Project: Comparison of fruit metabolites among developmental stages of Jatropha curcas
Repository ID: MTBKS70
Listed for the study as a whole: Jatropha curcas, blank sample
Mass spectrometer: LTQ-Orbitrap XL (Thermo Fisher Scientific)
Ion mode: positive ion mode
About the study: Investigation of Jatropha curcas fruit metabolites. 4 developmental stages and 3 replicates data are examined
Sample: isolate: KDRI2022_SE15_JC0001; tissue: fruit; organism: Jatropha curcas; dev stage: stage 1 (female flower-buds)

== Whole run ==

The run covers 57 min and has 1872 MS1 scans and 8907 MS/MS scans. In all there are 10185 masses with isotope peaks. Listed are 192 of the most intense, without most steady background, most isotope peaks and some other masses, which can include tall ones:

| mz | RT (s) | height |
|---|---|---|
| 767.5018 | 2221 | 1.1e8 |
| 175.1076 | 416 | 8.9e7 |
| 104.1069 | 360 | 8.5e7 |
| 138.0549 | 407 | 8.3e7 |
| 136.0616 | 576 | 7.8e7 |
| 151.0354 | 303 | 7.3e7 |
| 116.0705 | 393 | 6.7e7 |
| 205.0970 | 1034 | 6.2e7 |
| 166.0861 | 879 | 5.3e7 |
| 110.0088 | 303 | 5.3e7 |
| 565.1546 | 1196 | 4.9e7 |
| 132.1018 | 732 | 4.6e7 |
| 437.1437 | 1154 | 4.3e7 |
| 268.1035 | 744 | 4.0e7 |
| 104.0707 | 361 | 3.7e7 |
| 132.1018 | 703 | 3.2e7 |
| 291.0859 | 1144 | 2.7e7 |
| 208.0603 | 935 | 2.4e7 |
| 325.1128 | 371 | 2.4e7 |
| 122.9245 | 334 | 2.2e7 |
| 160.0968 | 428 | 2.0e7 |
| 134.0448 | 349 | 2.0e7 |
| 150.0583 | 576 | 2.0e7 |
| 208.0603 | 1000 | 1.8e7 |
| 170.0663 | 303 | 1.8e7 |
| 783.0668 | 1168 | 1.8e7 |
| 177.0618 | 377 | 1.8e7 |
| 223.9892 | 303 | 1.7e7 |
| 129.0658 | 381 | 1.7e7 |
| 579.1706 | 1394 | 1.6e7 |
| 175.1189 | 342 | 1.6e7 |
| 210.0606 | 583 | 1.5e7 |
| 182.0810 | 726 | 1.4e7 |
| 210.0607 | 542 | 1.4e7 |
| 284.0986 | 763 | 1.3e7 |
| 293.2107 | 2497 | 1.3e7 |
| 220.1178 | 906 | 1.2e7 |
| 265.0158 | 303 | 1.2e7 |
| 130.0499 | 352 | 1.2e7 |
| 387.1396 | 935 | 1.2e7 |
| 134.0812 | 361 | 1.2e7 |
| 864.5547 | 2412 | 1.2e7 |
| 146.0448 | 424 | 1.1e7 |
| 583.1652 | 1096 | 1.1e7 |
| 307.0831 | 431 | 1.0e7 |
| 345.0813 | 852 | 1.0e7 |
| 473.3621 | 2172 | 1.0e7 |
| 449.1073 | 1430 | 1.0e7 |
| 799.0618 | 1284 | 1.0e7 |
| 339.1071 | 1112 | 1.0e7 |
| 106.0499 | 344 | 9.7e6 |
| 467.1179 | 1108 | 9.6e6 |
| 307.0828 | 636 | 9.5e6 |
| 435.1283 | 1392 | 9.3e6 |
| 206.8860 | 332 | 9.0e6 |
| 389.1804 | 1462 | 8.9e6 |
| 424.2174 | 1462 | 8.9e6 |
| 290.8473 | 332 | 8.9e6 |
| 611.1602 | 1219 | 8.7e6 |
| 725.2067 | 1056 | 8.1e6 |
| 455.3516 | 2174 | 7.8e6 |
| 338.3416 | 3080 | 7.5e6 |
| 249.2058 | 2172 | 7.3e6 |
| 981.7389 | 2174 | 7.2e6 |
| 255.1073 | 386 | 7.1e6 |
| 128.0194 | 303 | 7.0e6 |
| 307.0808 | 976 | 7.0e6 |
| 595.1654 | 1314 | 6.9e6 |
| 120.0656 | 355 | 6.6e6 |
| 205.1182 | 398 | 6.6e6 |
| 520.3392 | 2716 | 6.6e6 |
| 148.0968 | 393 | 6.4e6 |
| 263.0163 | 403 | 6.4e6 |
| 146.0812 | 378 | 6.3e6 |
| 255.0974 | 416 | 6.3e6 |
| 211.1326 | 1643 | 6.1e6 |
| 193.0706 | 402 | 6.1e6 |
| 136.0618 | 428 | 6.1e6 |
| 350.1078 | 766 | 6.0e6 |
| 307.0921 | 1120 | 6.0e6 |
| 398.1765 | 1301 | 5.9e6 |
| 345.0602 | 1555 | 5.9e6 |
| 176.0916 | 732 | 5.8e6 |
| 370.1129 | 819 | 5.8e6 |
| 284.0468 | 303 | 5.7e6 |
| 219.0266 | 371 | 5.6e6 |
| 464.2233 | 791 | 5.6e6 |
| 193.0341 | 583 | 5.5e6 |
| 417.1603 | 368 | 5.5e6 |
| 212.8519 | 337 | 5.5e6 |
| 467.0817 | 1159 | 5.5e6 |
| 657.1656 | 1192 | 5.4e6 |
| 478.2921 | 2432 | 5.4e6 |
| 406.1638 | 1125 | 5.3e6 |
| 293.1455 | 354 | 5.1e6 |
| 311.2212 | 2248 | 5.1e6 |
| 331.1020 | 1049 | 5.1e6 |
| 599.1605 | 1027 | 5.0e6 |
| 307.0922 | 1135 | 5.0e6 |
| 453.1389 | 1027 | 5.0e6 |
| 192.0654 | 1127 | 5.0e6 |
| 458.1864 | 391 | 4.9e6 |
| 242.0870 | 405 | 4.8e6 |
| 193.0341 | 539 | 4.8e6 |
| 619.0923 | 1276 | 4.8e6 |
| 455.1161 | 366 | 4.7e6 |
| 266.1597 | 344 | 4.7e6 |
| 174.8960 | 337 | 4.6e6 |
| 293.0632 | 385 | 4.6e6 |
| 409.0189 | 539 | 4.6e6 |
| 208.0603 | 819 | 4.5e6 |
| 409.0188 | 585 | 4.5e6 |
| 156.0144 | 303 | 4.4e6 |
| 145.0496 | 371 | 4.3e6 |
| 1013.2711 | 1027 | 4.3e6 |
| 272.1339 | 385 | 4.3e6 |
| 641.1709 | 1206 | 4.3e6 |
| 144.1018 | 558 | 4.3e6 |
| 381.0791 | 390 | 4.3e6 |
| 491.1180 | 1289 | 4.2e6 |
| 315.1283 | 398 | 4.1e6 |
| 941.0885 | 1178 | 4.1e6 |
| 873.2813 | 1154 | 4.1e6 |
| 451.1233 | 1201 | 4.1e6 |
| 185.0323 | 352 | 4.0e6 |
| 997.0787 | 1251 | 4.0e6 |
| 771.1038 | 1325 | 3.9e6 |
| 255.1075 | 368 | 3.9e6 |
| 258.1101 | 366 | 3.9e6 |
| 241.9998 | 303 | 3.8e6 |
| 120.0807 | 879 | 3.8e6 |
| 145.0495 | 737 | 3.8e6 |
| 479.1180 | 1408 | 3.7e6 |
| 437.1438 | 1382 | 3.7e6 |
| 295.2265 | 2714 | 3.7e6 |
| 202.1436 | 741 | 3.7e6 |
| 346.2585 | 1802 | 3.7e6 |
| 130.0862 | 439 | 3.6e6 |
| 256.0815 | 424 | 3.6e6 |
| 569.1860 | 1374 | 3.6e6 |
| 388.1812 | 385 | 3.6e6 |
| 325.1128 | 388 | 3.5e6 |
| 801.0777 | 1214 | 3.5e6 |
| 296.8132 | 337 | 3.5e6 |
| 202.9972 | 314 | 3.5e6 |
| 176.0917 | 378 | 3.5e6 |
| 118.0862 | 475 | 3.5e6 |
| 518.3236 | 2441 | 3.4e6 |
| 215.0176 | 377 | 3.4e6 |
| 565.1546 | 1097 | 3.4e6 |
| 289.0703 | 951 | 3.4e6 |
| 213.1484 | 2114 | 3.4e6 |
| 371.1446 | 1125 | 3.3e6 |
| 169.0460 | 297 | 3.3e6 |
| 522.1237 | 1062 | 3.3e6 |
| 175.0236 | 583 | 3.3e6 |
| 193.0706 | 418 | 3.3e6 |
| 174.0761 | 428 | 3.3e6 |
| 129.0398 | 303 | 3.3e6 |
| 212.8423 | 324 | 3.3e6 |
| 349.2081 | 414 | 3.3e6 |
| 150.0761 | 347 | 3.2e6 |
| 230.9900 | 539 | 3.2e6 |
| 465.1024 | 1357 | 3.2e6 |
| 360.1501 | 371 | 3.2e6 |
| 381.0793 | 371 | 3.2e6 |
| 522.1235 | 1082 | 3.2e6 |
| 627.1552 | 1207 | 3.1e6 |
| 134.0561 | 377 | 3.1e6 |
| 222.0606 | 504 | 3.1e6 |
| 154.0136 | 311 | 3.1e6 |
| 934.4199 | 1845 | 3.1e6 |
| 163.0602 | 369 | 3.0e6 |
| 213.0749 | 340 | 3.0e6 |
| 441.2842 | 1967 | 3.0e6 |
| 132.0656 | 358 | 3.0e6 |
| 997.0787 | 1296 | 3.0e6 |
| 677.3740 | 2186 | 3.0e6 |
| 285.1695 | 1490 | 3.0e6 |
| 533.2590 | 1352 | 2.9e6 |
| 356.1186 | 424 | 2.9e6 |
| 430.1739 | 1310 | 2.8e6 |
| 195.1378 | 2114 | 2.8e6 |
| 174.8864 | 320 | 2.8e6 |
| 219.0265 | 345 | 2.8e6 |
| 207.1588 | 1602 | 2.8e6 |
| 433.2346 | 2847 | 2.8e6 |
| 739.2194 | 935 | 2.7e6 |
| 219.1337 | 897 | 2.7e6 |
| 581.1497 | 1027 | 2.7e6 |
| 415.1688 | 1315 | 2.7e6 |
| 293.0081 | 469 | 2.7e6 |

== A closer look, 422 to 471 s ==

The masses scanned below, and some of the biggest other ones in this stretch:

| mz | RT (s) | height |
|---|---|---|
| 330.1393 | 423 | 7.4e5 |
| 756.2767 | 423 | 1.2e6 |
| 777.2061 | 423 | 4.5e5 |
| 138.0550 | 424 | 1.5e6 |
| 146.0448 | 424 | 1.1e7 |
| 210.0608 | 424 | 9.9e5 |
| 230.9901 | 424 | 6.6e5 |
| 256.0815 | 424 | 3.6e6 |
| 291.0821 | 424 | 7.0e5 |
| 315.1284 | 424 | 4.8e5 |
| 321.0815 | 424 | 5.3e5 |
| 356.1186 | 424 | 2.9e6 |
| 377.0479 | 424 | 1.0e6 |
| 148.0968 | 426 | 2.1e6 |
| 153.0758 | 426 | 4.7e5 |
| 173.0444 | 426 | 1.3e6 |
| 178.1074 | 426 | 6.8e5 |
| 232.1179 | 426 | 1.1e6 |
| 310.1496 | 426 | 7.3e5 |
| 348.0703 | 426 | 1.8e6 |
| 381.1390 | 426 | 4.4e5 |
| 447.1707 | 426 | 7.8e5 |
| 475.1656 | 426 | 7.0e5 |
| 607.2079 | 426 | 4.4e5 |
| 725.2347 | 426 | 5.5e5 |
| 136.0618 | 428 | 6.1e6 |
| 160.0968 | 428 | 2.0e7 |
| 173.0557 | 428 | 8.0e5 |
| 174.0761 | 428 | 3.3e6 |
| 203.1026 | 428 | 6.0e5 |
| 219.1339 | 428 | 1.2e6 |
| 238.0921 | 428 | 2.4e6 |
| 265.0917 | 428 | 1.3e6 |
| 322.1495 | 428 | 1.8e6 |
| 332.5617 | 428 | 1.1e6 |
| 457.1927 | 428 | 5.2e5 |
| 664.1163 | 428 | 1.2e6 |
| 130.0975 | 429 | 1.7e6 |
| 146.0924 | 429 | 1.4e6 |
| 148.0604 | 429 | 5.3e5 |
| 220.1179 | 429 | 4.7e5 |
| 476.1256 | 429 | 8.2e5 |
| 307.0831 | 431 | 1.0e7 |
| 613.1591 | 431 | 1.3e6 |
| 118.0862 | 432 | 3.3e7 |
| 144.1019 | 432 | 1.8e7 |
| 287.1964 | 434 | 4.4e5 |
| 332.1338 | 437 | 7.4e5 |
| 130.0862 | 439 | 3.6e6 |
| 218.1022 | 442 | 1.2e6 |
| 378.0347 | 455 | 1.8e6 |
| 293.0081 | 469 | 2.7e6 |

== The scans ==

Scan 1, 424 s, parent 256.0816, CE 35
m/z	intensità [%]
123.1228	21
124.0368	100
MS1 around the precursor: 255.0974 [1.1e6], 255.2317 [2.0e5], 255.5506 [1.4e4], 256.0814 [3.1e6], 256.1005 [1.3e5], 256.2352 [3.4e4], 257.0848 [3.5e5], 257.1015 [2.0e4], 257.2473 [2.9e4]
Tentative composition C11H14NO6+.

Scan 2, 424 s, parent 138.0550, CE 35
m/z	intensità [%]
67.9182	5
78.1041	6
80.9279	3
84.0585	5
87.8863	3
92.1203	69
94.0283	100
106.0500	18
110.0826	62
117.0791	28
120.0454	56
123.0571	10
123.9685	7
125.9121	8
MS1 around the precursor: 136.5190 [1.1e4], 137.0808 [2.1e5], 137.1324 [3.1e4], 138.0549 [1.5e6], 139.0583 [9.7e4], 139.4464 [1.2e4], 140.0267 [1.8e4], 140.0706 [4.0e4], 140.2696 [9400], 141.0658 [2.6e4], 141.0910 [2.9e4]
Tentative composition C7H8NO2+. Much of the strong signal is not assigned to this ion.

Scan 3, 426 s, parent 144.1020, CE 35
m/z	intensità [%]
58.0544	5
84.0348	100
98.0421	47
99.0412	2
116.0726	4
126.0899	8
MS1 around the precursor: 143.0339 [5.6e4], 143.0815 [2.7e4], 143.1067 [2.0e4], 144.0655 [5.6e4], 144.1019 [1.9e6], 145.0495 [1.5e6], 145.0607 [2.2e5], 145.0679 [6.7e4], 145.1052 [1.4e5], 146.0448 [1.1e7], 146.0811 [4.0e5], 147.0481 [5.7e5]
Tentative composition C7H14NO2+. A better scan would help confirm this. Much of the strong signal is not assigned to this ion.

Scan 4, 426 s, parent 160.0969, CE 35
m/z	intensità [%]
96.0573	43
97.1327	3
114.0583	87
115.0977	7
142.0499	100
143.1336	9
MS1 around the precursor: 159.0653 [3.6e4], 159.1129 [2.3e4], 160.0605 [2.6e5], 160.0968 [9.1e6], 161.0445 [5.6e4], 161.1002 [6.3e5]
Tentative composition C7H14NO3+. A better scan would help confirm this. Much of the strong signal is not assigned to this ion.

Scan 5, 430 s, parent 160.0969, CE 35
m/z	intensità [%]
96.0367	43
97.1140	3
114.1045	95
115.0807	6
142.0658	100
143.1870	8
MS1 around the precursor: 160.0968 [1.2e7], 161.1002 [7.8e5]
Ion formula C7H14NO3+; adduct and structure open. A better scan would help confirm this. Much of the strong signal is not assigned to this ion.

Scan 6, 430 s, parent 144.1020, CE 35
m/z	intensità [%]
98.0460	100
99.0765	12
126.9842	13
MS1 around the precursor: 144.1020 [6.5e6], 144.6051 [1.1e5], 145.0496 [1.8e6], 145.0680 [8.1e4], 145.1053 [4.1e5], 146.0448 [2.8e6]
Tentative composition C7H14NO2+. Much of the strong signal is not assigned to this ion.

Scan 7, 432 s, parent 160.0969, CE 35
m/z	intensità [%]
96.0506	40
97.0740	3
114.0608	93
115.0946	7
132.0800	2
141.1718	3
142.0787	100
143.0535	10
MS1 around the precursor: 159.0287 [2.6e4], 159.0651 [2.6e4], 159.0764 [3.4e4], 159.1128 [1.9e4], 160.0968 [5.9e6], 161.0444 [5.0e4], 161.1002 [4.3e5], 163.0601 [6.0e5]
Ion formula C7H14NO3+; adduct and structure open. A better scan would help confirm this. Much of the strong signal is not assigned to this ion.

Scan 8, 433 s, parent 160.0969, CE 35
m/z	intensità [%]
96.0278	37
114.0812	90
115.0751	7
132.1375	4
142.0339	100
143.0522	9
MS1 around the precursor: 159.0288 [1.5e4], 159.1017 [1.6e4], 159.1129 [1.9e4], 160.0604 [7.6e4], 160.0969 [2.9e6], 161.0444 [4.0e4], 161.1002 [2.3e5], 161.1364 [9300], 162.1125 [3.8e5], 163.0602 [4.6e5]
Tentative composition C7H14NO3+. A better scan would help confirm this. Much of the strong signal is not assigned to this ion.

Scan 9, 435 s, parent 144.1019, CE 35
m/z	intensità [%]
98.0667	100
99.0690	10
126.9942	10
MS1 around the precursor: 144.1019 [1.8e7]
Tentative composition C7H14NO2+. Much of the strong signal is not assigned to this ion.

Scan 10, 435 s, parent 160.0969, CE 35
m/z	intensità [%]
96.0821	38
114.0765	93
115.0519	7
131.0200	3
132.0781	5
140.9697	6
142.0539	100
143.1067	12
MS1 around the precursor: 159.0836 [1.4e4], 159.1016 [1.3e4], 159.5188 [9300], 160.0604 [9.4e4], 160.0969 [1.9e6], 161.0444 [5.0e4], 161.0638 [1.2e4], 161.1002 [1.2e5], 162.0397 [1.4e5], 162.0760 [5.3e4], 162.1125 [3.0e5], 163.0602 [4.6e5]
Tentative composition C7H14NO3+. A better scan would help confirm this. Much of the strong signal is not assigned to this ion.

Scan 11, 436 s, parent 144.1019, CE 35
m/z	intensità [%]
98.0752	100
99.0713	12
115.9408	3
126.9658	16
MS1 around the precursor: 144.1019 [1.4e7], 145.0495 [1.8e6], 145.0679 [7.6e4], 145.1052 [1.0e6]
Tentative composition C7H14NO2+. Much of the strong signal is not assigned to this ion.

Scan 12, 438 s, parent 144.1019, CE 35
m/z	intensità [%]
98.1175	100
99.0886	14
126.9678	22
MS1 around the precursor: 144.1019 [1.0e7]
Tentative composition C7H14NO2+. Much of the strong signal is not assigned to this ion.

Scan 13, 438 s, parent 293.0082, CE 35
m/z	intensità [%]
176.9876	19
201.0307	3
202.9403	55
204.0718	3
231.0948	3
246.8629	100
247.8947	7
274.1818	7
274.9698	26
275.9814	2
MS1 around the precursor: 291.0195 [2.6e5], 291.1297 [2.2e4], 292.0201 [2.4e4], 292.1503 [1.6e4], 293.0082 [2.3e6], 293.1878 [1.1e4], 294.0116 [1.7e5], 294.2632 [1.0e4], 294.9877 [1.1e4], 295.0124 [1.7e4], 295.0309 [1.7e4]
Likely inorganic or metal-containing ion.

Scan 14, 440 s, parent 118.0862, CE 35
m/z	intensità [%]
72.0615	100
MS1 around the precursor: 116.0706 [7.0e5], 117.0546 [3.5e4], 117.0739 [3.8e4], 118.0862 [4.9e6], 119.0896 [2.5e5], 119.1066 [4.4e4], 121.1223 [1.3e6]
Tentative composition C5H12NO2+. Much of the strong signal is not assigned to this ion.

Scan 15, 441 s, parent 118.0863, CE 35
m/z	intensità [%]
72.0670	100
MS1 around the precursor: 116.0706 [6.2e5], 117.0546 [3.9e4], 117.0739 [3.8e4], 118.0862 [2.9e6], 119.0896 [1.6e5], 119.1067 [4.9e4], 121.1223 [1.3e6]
Tentative composition C5H12NO2+. Much of the strong signal is not assigned to this ion.

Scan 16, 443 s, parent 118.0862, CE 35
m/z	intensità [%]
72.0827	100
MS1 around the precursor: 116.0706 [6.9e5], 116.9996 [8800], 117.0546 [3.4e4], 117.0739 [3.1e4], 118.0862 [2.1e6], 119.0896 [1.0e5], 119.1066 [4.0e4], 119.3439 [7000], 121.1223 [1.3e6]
Tentative composition C5H12NO2+. A better scan would help confirm this.

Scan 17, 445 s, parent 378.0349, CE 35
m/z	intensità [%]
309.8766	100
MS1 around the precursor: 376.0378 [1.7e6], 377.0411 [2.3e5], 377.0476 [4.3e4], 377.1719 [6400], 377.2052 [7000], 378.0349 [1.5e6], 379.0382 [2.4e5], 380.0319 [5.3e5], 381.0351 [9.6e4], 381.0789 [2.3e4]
Likely inorganic or metal-containing ion. A better scan would help confirm this.

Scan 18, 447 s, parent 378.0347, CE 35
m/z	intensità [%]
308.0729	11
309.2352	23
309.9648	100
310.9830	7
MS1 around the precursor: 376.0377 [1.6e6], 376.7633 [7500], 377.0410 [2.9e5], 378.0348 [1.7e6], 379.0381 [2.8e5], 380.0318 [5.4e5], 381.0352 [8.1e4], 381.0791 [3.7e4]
Likely inorganic or metal-containing ion.

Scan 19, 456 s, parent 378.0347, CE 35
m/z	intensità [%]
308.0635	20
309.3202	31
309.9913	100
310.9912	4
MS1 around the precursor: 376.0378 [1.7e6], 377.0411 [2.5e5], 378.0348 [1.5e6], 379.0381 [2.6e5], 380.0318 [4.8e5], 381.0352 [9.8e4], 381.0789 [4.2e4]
Likely inorganic or metal-containing ion. A better scan would help confirm this.

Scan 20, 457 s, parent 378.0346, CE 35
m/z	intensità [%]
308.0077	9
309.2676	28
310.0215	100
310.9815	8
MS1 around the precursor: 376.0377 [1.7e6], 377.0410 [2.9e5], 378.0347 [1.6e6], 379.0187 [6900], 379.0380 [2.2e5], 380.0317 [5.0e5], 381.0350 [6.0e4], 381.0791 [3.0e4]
Likely inorganic or metal-containing ion. A better scan would help confirm this.

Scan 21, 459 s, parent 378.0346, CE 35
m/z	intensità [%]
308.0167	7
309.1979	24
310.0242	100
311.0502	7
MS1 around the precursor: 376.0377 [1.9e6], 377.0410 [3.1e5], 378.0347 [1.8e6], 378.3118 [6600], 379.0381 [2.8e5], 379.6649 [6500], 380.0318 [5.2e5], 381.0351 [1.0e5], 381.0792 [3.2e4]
Likely inorganic or metal-containing ion. A better scan would help confirm this.

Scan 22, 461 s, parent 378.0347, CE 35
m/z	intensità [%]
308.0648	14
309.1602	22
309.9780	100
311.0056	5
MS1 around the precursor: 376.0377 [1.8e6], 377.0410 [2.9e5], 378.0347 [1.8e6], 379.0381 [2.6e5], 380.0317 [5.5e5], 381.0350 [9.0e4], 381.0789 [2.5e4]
Likely inorganic or metal-containing ion.

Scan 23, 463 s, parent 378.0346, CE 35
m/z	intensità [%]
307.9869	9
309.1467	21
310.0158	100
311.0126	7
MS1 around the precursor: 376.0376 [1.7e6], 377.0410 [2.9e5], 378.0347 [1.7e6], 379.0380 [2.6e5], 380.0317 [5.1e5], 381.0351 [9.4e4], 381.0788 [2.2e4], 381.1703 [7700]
Likely inorganic or metal-containing ion. A better scan would help confirm this.

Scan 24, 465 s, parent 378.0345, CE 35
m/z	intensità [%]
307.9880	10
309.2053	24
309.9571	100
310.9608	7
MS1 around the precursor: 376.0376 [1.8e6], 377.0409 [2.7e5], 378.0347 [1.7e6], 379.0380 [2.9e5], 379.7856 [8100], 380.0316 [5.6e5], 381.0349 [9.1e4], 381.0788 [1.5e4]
Likely inorganic or metal-containing ion.

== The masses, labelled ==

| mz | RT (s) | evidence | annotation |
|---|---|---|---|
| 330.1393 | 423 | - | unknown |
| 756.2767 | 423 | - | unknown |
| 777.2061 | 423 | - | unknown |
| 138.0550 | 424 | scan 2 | tentatively C7H8NO2+ (the spectrum may be mixed) |
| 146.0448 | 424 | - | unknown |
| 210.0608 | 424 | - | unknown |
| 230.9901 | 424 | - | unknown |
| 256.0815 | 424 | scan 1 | tentatively C11H14NO6+ |
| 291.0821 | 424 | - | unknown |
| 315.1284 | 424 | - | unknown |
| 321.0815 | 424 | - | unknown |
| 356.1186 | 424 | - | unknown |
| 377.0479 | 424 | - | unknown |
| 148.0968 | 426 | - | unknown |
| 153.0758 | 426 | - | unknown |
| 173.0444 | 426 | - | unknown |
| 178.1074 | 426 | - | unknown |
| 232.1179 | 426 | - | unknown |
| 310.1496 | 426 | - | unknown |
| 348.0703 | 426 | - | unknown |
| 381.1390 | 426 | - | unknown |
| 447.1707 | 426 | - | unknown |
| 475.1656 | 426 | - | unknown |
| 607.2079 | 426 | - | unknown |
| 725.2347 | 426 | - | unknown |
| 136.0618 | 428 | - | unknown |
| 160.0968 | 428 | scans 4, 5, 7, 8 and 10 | tentatively C7H14NO3+ (the spectrum may be mixed) |
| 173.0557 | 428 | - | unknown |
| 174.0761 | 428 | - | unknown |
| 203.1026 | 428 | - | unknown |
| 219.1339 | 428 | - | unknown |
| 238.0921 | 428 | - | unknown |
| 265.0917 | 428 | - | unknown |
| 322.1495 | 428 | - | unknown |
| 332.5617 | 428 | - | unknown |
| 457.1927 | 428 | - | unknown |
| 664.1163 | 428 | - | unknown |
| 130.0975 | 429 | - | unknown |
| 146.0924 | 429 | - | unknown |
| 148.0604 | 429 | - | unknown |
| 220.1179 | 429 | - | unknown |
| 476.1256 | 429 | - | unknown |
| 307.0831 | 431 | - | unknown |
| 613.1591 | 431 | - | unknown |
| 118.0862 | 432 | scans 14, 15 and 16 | tentatively C5H12NO2+ (the spectrum may be mixed) |
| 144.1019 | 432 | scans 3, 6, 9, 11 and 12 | tentatively C7H14NO2+ (the spectrum may be mixed) |
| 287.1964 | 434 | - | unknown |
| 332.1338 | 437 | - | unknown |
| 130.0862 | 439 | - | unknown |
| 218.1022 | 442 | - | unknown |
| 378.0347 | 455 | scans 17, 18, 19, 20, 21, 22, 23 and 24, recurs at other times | probably an inorganic or metal-containing ion (perhaps background, or a peak's tail) |
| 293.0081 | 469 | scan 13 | probably an inorganic or metal-containing ion |